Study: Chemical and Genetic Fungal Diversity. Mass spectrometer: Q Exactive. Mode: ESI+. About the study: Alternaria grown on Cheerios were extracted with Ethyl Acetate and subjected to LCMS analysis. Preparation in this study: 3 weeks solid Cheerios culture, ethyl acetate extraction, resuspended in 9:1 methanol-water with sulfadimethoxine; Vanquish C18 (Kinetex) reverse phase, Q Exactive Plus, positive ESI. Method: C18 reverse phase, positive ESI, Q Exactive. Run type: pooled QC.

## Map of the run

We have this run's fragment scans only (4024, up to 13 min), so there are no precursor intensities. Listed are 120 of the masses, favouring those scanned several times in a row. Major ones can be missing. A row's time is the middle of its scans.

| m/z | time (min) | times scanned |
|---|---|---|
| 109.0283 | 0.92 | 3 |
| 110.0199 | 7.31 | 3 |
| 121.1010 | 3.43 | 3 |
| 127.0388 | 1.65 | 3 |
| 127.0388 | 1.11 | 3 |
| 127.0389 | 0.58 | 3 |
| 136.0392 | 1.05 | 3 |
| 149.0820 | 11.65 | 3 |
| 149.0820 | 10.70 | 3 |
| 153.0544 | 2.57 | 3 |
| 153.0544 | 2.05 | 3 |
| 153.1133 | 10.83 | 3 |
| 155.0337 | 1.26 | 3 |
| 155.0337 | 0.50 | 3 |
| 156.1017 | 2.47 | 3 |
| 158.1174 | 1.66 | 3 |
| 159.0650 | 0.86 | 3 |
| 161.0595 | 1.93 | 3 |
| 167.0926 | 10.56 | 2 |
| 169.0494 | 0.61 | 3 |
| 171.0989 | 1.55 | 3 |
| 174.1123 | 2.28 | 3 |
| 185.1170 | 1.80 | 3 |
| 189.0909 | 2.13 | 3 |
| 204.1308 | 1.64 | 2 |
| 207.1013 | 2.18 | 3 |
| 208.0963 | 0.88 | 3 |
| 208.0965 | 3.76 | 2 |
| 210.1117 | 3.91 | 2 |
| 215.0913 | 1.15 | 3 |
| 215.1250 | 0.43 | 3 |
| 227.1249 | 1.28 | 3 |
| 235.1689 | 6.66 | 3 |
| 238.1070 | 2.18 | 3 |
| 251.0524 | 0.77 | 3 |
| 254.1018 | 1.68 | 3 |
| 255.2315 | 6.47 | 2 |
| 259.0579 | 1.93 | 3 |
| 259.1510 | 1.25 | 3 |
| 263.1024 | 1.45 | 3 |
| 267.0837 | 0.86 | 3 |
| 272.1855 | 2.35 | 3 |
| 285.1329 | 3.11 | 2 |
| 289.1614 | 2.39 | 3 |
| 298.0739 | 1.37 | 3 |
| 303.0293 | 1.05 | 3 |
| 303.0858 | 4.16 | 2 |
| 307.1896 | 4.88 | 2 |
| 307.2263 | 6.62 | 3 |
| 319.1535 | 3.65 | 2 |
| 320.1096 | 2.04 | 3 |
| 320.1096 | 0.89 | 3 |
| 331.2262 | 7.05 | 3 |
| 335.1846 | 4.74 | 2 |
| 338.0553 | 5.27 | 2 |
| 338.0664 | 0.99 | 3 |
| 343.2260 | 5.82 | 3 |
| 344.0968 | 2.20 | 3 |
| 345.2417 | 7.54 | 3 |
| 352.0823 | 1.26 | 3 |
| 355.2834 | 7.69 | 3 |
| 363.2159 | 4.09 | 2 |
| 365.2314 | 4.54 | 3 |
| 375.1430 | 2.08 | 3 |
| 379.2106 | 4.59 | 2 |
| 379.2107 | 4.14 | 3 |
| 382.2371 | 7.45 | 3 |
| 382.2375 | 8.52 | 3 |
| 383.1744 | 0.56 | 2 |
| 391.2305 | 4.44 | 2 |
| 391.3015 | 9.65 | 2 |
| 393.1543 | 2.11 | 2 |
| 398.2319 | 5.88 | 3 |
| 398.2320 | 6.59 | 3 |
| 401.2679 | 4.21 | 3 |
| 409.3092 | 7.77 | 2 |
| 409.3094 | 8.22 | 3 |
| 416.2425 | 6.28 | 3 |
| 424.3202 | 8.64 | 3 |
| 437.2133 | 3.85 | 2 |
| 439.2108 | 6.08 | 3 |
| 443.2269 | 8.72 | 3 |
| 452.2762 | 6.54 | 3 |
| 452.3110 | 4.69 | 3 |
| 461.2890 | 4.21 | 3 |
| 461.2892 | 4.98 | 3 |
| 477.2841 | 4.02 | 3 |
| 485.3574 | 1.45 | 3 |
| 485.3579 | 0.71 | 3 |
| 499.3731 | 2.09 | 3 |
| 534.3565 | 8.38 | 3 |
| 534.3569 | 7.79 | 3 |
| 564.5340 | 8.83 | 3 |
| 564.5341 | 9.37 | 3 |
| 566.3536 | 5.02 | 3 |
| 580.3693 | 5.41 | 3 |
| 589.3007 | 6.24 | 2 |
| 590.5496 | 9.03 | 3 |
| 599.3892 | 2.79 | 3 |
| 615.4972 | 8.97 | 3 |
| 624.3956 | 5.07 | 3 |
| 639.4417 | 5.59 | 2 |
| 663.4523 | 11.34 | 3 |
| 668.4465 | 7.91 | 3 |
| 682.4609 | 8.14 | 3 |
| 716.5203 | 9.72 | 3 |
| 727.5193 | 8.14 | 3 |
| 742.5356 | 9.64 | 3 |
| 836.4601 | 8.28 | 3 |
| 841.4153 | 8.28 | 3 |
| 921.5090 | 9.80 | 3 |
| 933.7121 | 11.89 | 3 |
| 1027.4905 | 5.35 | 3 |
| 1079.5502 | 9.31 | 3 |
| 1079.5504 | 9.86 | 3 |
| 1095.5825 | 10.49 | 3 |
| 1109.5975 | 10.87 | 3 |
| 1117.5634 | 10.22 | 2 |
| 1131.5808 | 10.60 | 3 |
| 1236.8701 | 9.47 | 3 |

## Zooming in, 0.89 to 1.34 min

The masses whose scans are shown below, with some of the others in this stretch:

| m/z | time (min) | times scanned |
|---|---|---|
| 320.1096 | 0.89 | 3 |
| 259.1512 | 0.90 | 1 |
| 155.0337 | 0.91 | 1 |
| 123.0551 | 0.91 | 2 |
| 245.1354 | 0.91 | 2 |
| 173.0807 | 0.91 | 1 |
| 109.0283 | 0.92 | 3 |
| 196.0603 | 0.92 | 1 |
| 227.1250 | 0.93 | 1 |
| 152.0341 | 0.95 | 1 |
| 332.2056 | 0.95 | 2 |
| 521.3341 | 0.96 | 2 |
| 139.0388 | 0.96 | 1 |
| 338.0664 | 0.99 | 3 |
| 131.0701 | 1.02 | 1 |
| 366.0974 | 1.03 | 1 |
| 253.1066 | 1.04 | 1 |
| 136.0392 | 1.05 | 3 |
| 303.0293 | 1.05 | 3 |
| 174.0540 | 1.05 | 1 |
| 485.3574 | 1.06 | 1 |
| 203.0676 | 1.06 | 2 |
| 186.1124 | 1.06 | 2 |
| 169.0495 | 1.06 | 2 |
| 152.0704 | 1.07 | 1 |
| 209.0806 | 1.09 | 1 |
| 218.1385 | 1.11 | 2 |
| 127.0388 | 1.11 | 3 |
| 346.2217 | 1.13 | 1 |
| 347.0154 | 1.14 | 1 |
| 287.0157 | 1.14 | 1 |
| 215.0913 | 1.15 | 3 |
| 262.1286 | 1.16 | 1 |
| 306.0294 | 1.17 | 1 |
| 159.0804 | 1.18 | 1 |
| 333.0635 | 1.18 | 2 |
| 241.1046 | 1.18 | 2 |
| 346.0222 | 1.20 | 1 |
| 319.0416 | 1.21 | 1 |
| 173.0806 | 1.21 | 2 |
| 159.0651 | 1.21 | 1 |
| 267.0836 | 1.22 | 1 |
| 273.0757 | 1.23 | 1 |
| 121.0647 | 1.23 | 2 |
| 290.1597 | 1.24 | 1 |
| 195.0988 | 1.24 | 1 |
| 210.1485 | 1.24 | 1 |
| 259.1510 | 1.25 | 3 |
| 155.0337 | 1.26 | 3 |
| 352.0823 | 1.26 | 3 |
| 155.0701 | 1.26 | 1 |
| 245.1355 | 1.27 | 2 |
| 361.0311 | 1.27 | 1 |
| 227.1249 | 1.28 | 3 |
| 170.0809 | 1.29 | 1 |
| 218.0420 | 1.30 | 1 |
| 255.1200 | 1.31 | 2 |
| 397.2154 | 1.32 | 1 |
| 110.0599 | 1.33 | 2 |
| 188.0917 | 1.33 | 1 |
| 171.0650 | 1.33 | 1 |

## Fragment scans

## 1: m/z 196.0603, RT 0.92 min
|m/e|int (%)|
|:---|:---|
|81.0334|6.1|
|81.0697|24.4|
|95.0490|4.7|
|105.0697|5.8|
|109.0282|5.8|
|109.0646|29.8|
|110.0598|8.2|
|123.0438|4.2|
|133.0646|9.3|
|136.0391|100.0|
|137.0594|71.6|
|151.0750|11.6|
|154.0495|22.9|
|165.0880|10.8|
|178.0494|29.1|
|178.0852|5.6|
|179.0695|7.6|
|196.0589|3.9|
Ion C9H10NO4+, likely [M+H]+ of C9H9NO4; structure open. Likely class: Benzene and substituted derivatives.
Candidates for C9H9NO4 [M+H]+, with the chance of each: 4-acetamidosalicylic acid, CC(=O)Nc1ccc(C(=O)O)c(O)c1 (0.09); N-Acetyl Mesalazine, CC(=O)Nc1ccc(O)c(C(=O)O)c1 (0.07); 3-Acetamido-4-hydroxybenzoic acid, CC(=O)Nc1cc(C(=O)O)ccc1O (0.03); none of these (0.81)
Fragment ions: 81.0334 = C5H5O+; 81.0697 = C6H9+; 95.0490 = C6H7O+; 105.0697 = C8H9+ (CHNO4 lost); 109.0282 = C6H5O2+ (C3H5NO2 lost); 109.0646 = C7H9O+ (C2HNO3 lost); 110.0598 = C6H8NO+ (C3H2O3 lost); 123.0438 = C7H7O2+ (C2H3NO2 lost); 136.0391 = C7H6NO2+ (C2H4O2 lost); 137.0594 = C8H9O2+ (CHNO2 lost); 154.0495 = C7H8NO3+ (C2H2O lost); 178.0494 = C9H8NO3+ (H2O lost); 196.0589 = precursor

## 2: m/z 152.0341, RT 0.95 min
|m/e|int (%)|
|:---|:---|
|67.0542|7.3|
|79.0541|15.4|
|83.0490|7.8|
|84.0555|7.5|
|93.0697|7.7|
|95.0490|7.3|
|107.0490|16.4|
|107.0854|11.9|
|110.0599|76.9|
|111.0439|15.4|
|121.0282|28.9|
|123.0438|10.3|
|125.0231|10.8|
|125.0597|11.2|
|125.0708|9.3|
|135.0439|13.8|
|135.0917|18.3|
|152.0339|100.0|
Precursor loses HCN to 125.0231. Fragments with one fitting formula: 125.0231 C6H5O3+. Formula: undetermined. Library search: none.

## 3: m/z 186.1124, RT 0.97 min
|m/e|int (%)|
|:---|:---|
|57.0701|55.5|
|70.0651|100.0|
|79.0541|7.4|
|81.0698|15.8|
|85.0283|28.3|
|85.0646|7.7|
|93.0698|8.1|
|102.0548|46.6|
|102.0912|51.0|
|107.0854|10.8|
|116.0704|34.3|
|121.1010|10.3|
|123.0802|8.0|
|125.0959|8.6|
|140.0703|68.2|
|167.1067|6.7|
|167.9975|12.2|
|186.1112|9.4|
Ion C9H16NO3+, likely [M+H]+ of C9H15NO3; structure open.
Fragment ions: 57.0701 = C4H9+; 70.0651 = C4H8N+; 79.0541 = C6H7+; 81.0698 = C6H9+; 85.0283 = C4H5O2+; 85.0646 = C5H9O+; 93.0698 = C7H9+ (C2H7NO3 lost); 102.0548 = C4H8NO2+ (C5H8O lost); 102.0912 = C5H12NO+ (C4H4O2 lost); 107.0854 = C8H11+ (CH5NO3 lost); 116.0704 = C5H10NO2+ (C4H6O lost); 123.0802 = C8H11O+ (CH5NO2 lost); 125.0959 = C8H13O+ (CH3NO2 lost); 140.0703 = C7H10NO2+ (C2H6O lost); 186.1112 = precursor

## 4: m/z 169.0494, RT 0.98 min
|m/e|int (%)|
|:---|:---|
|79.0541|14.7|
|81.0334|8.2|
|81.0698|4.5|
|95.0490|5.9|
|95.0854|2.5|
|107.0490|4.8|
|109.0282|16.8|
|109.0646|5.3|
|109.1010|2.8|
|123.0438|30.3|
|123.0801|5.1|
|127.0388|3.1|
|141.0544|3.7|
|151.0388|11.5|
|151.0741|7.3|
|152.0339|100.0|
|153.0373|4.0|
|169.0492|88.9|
Ion C8H9O4+, likely [M+H]+ of C8H8O4; structure open.

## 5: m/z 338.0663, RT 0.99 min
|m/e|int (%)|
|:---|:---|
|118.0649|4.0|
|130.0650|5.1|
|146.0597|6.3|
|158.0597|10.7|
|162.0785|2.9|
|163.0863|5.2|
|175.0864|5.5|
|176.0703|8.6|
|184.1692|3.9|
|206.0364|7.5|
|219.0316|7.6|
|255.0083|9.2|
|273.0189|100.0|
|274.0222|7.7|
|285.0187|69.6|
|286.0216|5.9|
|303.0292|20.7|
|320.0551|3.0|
Ion C12H18Cl2N3O4+, likely [M+NH4]+ of C12H14Cl2N2O4; structure open. Likely class: Benzene and substituted derivatives.
Candidates for C12H14Cl2N2O4 [M+NH4]+, with the chance of each: NC(=O)c1ccc(C(O)C(CO)NC(=O)C(Cl)Cl)cc1 (0.18); O=CNc1ccc(C(O)C(CO)NC(=O)C(Cl)Cl)cc1 (in silico) (0.12); none of these (0.70)
Fragment ions: 130.0650 = C9H8N+; 146.0597 = C9H8NO+; 158.0597 = C10H8NO+; 163.0863 = C9H11N2O+; 175.0864 = C10H11N2O+; 176.0703 = C10H10NO2+; 206.0364 = C11H9ClNO+; 219.0316 = C11H8ClN2O+; 255.0083 = C11H9Cl2N2O+; 273.0189 = C11H11Cl2N2O2+; 285.0187 = C12H11Cl2N2O2+ (2 H2O + NH3 lost); 303.0292 = C12H13Cl2N2O3+ (H2O + NH3 lost)

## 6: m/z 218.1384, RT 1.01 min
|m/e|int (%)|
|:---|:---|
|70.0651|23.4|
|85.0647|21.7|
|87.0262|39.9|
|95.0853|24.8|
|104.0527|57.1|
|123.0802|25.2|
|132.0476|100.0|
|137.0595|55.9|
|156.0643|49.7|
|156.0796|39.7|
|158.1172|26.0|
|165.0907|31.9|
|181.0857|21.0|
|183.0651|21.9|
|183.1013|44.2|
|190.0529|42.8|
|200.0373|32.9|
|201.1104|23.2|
Composition C10H20NO4+; not identified further.
Fragment ions: 85.0647 = C5H9O+; 95.0853 = C7H11+; 123.0802 = C8H11O+; 137.0595 = C8H9O2+; 156.0643 = C7H10NO3+; 158.1172 = C8H16NO2+ (C2H4O2 lost); 165.0907 = C10H13O2+ (2 H2O + NH3 lost); 183.1013 = C10H15O3+ (H2O + NH3 lost)

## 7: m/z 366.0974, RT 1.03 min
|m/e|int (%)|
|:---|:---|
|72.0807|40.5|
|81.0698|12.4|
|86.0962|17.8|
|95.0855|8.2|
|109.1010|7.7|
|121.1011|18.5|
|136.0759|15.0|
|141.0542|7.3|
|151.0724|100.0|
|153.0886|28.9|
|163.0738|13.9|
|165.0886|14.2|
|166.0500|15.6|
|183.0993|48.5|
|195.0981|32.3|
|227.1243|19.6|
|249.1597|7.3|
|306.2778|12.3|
Fragments with one fitting formula: 141.0542 C7H9O3+, 136.0759 C8H10NO+, 121.1011 C9H13+, 109.1010 C8H13+, 95.0855 C7H11+, 86.0962 C5H12N+, 81.0698 C6H9+, 72.0807 C4H10N+. Formula: undetermined. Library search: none.

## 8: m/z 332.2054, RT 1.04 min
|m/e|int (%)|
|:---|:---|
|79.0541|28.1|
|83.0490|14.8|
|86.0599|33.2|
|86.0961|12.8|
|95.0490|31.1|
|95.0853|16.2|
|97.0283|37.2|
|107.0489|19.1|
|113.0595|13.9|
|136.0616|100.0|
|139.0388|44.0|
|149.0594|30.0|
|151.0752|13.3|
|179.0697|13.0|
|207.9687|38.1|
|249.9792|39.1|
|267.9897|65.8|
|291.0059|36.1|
Best ion formula, uncertain: C16H30NO6+. This scan alone may not settle the call.
Fragment ions: 79.0541 = C6H7+; 83.0490 = C5H7O+; 95.0490 = C6H7O+; 95.0853 = C7H11+; 97.0283 = C5H5O2+; 107.0489 = C7H7O+; 113.0595 = C6H9O2+; 139.0388 = C7H7O3+; 149.0594 = C9H9O2+; 151.0752 = C9H11O2+; 179.0697 = C10H11O3+

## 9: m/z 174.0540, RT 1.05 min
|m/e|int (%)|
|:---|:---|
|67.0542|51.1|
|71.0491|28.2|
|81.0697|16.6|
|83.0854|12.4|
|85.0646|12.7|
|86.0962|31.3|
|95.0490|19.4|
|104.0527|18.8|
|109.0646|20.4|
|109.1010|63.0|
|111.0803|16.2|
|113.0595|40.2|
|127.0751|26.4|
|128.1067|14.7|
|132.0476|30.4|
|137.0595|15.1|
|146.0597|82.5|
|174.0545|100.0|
Best ion formula, uncertain: C10H8NO2+. This scan alone may not settle the call. Much of the strong signal is not assigned to this ion.

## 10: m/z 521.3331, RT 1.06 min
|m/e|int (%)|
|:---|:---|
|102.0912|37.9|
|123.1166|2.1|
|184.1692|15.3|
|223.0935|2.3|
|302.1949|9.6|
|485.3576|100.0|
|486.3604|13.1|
Precursor loses HCl to 485.3576. Fragments with one fitting formula: 102.0912 C5H12NO+. Formula: undetermined. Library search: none.

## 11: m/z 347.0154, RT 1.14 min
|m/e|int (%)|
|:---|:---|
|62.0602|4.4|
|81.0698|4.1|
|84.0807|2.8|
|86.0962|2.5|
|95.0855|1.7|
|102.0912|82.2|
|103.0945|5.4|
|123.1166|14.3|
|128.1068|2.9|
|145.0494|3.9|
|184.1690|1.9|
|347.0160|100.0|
Fragments with one fitting formula: 123.1166 C9H15+, 102.0912 C5H12NO+, 62.0602 C2H8NO+. Formula: undetermined. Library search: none.

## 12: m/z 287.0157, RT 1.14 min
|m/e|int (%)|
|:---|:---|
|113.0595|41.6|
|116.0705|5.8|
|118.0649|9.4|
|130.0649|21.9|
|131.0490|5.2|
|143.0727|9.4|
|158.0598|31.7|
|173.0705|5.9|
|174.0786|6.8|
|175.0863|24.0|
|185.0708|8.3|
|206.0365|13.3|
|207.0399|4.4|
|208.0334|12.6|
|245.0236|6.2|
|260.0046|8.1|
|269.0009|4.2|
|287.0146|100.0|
Precursor loses HCN to 260.0046. Formula: undetermined. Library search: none.

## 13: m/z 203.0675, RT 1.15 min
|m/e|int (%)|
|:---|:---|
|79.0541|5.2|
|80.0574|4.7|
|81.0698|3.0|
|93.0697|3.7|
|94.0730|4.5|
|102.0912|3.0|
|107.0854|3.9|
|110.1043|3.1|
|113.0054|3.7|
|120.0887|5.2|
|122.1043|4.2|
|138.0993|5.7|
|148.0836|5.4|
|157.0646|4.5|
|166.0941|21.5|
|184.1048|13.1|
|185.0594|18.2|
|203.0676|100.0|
Best ion formula, uncertain: C10H12NaO3+. This scan alone may not settle the call.

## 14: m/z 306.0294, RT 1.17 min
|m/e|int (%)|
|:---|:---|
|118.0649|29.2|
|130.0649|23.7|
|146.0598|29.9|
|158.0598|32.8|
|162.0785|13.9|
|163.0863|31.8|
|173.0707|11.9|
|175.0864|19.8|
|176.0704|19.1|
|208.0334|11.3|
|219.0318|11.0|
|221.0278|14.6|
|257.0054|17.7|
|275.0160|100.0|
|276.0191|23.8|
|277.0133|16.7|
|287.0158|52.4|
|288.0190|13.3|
Fragments with one fitting formula: 130.0649 C9H8N+, 118.0649 C8H8N+. Formula: undetermined. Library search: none.

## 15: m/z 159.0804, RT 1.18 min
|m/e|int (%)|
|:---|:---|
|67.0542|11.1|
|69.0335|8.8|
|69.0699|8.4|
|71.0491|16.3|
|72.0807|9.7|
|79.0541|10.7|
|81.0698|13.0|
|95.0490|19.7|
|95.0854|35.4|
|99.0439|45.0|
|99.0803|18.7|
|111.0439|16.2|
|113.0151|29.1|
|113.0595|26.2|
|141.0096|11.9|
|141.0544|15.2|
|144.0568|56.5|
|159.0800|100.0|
Ion C11H11O+, likely [M+H]+ of C11H10O; structure open.

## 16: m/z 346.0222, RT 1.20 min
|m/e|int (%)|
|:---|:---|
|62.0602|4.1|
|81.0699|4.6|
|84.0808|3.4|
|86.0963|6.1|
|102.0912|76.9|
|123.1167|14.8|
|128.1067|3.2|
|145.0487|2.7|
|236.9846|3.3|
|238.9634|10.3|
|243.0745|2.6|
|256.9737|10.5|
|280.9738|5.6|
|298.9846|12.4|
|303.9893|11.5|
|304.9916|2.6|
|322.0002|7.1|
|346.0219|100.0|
Fragments with one fitting formula: 123.1167 C9H15+, 102.0912 C5H12NO+, 86.0963 C5H12N+, 81.0699 C6H9+, 62.0602 C2H8NO+. Ranked ion formulas (unconfirmed): C12H12NO9S+ 0.23. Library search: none.

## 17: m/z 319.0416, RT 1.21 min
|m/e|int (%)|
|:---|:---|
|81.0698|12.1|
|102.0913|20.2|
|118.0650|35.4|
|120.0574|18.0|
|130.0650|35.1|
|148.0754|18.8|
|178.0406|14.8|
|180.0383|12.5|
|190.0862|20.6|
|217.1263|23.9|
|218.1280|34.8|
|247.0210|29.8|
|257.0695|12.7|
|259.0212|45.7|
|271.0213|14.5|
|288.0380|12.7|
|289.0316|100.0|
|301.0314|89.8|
Likely metal adduct ion.

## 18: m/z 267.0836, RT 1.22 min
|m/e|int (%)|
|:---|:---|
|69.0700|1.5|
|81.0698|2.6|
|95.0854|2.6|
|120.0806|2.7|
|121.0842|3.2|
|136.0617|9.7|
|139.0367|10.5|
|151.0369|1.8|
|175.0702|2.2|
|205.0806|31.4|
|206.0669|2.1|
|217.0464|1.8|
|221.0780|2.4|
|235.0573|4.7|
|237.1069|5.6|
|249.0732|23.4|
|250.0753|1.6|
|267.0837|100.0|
Ion C11H16NaO6+, likely [M+Na]+ of C11H16O6; structure open.

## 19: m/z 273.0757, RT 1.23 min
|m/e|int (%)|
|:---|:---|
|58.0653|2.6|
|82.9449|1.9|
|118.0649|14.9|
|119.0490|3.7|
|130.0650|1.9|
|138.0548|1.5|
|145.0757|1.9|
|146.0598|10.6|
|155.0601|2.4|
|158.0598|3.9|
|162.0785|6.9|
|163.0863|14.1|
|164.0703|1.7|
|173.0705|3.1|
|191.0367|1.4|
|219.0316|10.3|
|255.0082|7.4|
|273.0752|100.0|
Reads as calcium adduct ion (CaC9H17N2O5+).

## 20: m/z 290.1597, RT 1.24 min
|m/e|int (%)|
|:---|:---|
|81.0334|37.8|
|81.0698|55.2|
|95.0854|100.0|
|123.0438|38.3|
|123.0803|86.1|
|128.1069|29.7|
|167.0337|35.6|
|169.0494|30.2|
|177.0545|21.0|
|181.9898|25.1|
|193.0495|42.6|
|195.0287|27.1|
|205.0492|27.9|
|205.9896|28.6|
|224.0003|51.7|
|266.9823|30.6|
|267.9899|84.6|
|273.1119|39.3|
Best ion formula, uncertain: C13H24NO6+. Much of the strong signal is not assigned to this ion.

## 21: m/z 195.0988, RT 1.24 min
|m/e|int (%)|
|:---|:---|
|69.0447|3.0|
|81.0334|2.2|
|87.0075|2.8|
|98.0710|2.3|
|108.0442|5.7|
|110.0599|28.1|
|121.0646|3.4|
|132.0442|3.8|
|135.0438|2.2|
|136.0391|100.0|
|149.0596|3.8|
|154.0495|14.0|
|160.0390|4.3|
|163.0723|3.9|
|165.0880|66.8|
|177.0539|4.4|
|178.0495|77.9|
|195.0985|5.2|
Best ion formula, uncertain: C9H16NaO3+. This scan alone may not settle the call. Much of the strong signal is not assigned to this ion.

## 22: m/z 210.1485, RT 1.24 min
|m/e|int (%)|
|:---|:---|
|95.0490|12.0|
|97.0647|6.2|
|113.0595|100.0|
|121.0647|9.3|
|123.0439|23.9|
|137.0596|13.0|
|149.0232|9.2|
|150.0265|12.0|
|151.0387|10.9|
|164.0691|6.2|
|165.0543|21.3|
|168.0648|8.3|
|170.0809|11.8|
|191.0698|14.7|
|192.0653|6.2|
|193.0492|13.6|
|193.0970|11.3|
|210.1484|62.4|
Composition C12H20NO2+; not identified further. This scan alone may not settle the call.
Fragment ions: 95.0490 = C6H7O+; 97.0647 = C6H9O+; 113.0595 = C6H9O2+ (C6H11N lost); 121.0647 = C8H9O+ (C4H11NO lost); 123.0439 = C7H7O2+ (C5H13N lost); 137.0596 = C8H9O2+ (C4H11N lost); 210.1484 = precursor

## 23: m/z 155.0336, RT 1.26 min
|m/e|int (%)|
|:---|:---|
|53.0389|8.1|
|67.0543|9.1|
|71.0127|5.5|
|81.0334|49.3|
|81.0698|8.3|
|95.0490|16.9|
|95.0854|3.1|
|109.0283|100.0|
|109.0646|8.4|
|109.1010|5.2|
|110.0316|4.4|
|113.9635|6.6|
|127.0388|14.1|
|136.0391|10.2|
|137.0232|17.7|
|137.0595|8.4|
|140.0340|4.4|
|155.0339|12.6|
Ion C7H7O4+, likely [M+H]+ of C7H6O4; structure open.
Fragment ions: 53.0389 = C4H5+; 67.0543 = C5H7+ (C2O4 lost); 71.0127 = C3H3O2+ (C4H4O2 lost); 81.0334 = C5H5O+ (C2H2O3 lost); 109.0283 = C6H5O2+ (CH2O2 lost); 127.0388 = C6H7O3+ (CO lost); 137.0232 = C7H5O3+ (H2O lost); 155.0339 = precursor

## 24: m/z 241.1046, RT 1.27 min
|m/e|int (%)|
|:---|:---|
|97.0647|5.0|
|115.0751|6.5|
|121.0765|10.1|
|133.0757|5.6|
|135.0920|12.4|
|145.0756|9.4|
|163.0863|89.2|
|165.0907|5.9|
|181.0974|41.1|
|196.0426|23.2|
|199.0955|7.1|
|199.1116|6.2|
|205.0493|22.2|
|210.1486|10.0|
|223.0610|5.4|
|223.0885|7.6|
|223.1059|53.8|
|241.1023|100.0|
Fragments with one fitting formula: 145.0756 C9H9N2+, 135.0920 C8H11N2+, 133.0757 C8H9N2+, 115.0751 C6H11O2+, 97.0647 C6H9O+. Formula: undetermined. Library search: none.

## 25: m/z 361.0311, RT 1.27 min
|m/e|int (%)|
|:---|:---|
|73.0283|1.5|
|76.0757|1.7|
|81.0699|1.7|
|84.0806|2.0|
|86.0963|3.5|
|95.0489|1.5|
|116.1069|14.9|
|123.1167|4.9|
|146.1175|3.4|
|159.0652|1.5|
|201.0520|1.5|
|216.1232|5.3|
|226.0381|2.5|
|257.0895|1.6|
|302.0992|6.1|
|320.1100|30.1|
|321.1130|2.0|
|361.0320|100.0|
Fragments with one fitting formula: 146.1175 C7H16NO2+, 123.1167 C9H15+, 116.1069 C6H14NO+, 95.0489 C6H7O+, 86.0963 C5H12N+, 84.0806 C5H10N+, 81.0699 C6H9+, 76.0757 C3H10NO+. Formula: undetermined. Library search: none.

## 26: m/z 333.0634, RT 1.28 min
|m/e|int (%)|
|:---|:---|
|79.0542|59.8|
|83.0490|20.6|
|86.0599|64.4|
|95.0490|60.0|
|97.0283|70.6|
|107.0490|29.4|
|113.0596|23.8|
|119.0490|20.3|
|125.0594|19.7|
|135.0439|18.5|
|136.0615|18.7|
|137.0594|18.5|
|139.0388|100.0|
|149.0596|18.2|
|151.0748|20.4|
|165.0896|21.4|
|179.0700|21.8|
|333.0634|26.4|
Fragments with one fitting formula: 139.0388 C7H7O3+, 125.0594 C7H9O2+, 113.0596 C6H9O2+, 107.0490 C7H7O+, 97.0283 C5H5O2+, 95.0490 C6H7O+, 86.0599 C4H8NO+, 83.0490 C5H7O+, 79.0542 C6H7+. Formula: undetermined. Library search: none.

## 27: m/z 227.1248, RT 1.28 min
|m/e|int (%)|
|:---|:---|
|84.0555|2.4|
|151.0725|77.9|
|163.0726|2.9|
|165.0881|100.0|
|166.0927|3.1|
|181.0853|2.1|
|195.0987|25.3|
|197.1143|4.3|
Precursor loses CH4O to 195.0987. Ranked ion formulas (unconfirmed): C10H20NaO4+ 0.11. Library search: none.

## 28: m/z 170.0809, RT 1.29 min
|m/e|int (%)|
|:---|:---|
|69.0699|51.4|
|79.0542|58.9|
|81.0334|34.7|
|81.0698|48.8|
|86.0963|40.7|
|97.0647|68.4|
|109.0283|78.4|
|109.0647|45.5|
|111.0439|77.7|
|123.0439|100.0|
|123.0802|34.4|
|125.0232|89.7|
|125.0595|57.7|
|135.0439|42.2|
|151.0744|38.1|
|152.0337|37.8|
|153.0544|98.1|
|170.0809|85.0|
Composition C8H12NO3+; not identified further.
Fragment ions: 69.0699 = C5H9+; 79.0542 = C6H7+ (C2H5NO3 lost); 81.0334 = C5H5O+ (C3H7NO2 lost); 81.0698 = C6H9+ (C2H3NO3 lost); 86.0963 = C5H12N+ (C3O3 lost); 97.0647 = C6H9O+ (C2H3NO2 lost); 109.0283 = C6H5O2+ (C2H7NO lost); 109.0647 = C7H9O+ (CH3NO2 lost); 111.0439 = C6H7O2+ (C2H5NO lost); 123.0439 = C7H7O2+ (CH5NO lost); 125.0232 = C6H5O3+ (C2H7N lost); 125.0595 = C7H9O2+ (CH3NO lost); 135.0439 = C8H7O2+ (H2O + NH3 lost); 153.0544 = C8H9O3+ (NH3 lost); 170.0809 = precursor

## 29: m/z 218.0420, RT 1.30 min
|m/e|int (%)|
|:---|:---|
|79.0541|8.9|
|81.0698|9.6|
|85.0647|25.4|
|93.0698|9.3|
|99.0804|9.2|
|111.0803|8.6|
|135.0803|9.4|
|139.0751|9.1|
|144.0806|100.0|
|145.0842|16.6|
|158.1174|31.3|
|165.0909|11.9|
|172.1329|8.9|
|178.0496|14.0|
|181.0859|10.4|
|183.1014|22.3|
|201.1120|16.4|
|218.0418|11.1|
Ion C9H9NNaO4+, likely [M+Na]+ of C9H9NO4; structure open. Much of the strong signal is not assigned to this ion.

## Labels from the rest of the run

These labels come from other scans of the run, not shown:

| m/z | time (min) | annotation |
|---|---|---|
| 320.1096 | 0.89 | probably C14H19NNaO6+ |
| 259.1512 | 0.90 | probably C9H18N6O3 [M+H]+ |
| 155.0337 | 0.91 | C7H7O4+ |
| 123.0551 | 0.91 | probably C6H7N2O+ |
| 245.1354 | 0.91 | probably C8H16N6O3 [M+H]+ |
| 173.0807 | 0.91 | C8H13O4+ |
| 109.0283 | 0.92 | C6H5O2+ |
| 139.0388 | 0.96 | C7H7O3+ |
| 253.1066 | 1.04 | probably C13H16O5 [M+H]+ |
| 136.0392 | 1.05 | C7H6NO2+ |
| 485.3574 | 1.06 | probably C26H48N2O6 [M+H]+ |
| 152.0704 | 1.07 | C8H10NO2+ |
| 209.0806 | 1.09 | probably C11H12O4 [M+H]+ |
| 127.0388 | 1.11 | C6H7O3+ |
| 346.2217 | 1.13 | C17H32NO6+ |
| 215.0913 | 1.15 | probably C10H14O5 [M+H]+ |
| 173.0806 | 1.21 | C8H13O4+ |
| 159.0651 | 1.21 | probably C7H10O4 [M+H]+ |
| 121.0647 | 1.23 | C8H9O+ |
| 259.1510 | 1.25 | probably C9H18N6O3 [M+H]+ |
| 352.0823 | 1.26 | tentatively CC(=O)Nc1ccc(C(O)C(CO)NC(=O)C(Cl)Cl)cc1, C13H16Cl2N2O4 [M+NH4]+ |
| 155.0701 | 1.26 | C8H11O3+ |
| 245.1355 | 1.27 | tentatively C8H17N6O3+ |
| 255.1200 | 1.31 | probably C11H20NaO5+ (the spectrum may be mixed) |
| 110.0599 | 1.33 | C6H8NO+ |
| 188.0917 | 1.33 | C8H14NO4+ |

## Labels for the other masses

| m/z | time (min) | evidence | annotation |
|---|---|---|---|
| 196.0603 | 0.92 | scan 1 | probably C9H9NO4 [M+H]+ |
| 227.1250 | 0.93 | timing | probably [M+H-H2O]+ of the molecule that gives 245.1354 (C8H16N6O3) |
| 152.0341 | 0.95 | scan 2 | not assigned |
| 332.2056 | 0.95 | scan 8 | tentatively C16H30NO6+ |
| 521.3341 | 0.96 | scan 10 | not assigned |
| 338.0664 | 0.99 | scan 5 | probably C12H14Cl2N2O4 [M+NH4]+ |
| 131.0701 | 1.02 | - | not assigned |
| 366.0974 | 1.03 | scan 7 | not assigned |
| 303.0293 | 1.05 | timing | probably [M+H-H2O]+ of the molecule that gives 338.0664 (C12H14Cl2N2O4) |
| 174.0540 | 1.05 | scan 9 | tentatively C10H8NO2+ (the spectrum may be mixed) |
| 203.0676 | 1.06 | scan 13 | tentatively C10H12NaO3+ |
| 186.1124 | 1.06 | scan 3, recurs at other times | probably C9H15NO3 [M+H]+ (perhaps background, or a peak's tail) |
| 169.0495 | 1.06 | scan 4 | probably C8H8O4 [M+H]+ |
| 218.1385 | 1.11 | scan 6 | C10H20NO4+ |
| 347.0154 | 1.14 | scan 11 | not assigned |
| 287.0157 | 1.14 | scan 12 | not assigned |
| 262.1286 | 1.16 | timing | probably [M+NH4]+ of the molecule that gives 267.0836 (C11H16O6) |
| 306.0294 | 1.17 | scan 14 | not assigned |
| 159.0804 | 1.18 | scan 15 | probably C11H10O [M+H]+ |
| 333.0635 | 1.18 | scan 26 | not assigned |
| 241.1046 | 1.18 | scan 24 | not assigned |
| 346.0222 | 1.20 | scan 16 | not assigned |
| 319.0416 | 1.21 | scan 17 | probably a metal adduct ion |
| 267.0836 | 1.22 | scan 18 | probably C11H16O6 [M+Na]+ |
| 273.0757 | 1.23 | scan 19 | probably a calcium adduct ion |
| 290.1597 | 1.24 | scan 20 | tentatively C13H24NO6+ (the spectrum may be mixed) |
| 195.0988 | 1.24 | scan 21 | tentatively C9H16NaO3+ (the spectrum may be mixed) |
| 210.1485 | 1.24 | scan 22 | probably C12H20NO2+ |
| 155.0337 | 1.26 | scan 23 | probably C7H6O4 [M+H]+ |
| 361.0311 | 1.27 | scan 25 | not assigned |
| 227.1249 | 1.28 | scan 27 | not assigned |
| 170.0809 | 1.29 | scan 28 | C8H12NO3+ |
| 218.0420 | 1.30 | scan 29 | probably C9H9NO4 [M+Na]+ (the spectrum may be mixed) |
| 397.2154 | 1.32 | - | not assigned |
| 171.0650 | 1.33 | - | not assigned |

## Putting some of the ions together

- At 0.91 min, 2 masses probably come from one molecule, C8H16N6O3: 245.1354 [M+H]+ and 227.1250 [M+H-H2O]+.
- At 0.99 min, 2 masses probably come from one molecule, C12H14Cl2N2O4: 338.0664 [M+NH4]+ and 303.0293 [M+H-H2O]+.
- At 1.22 min, 2 masses probably come from one molecule, C11H16O6: 267.0836 [M+Na]+ and 262.1286 [M+NH4]+.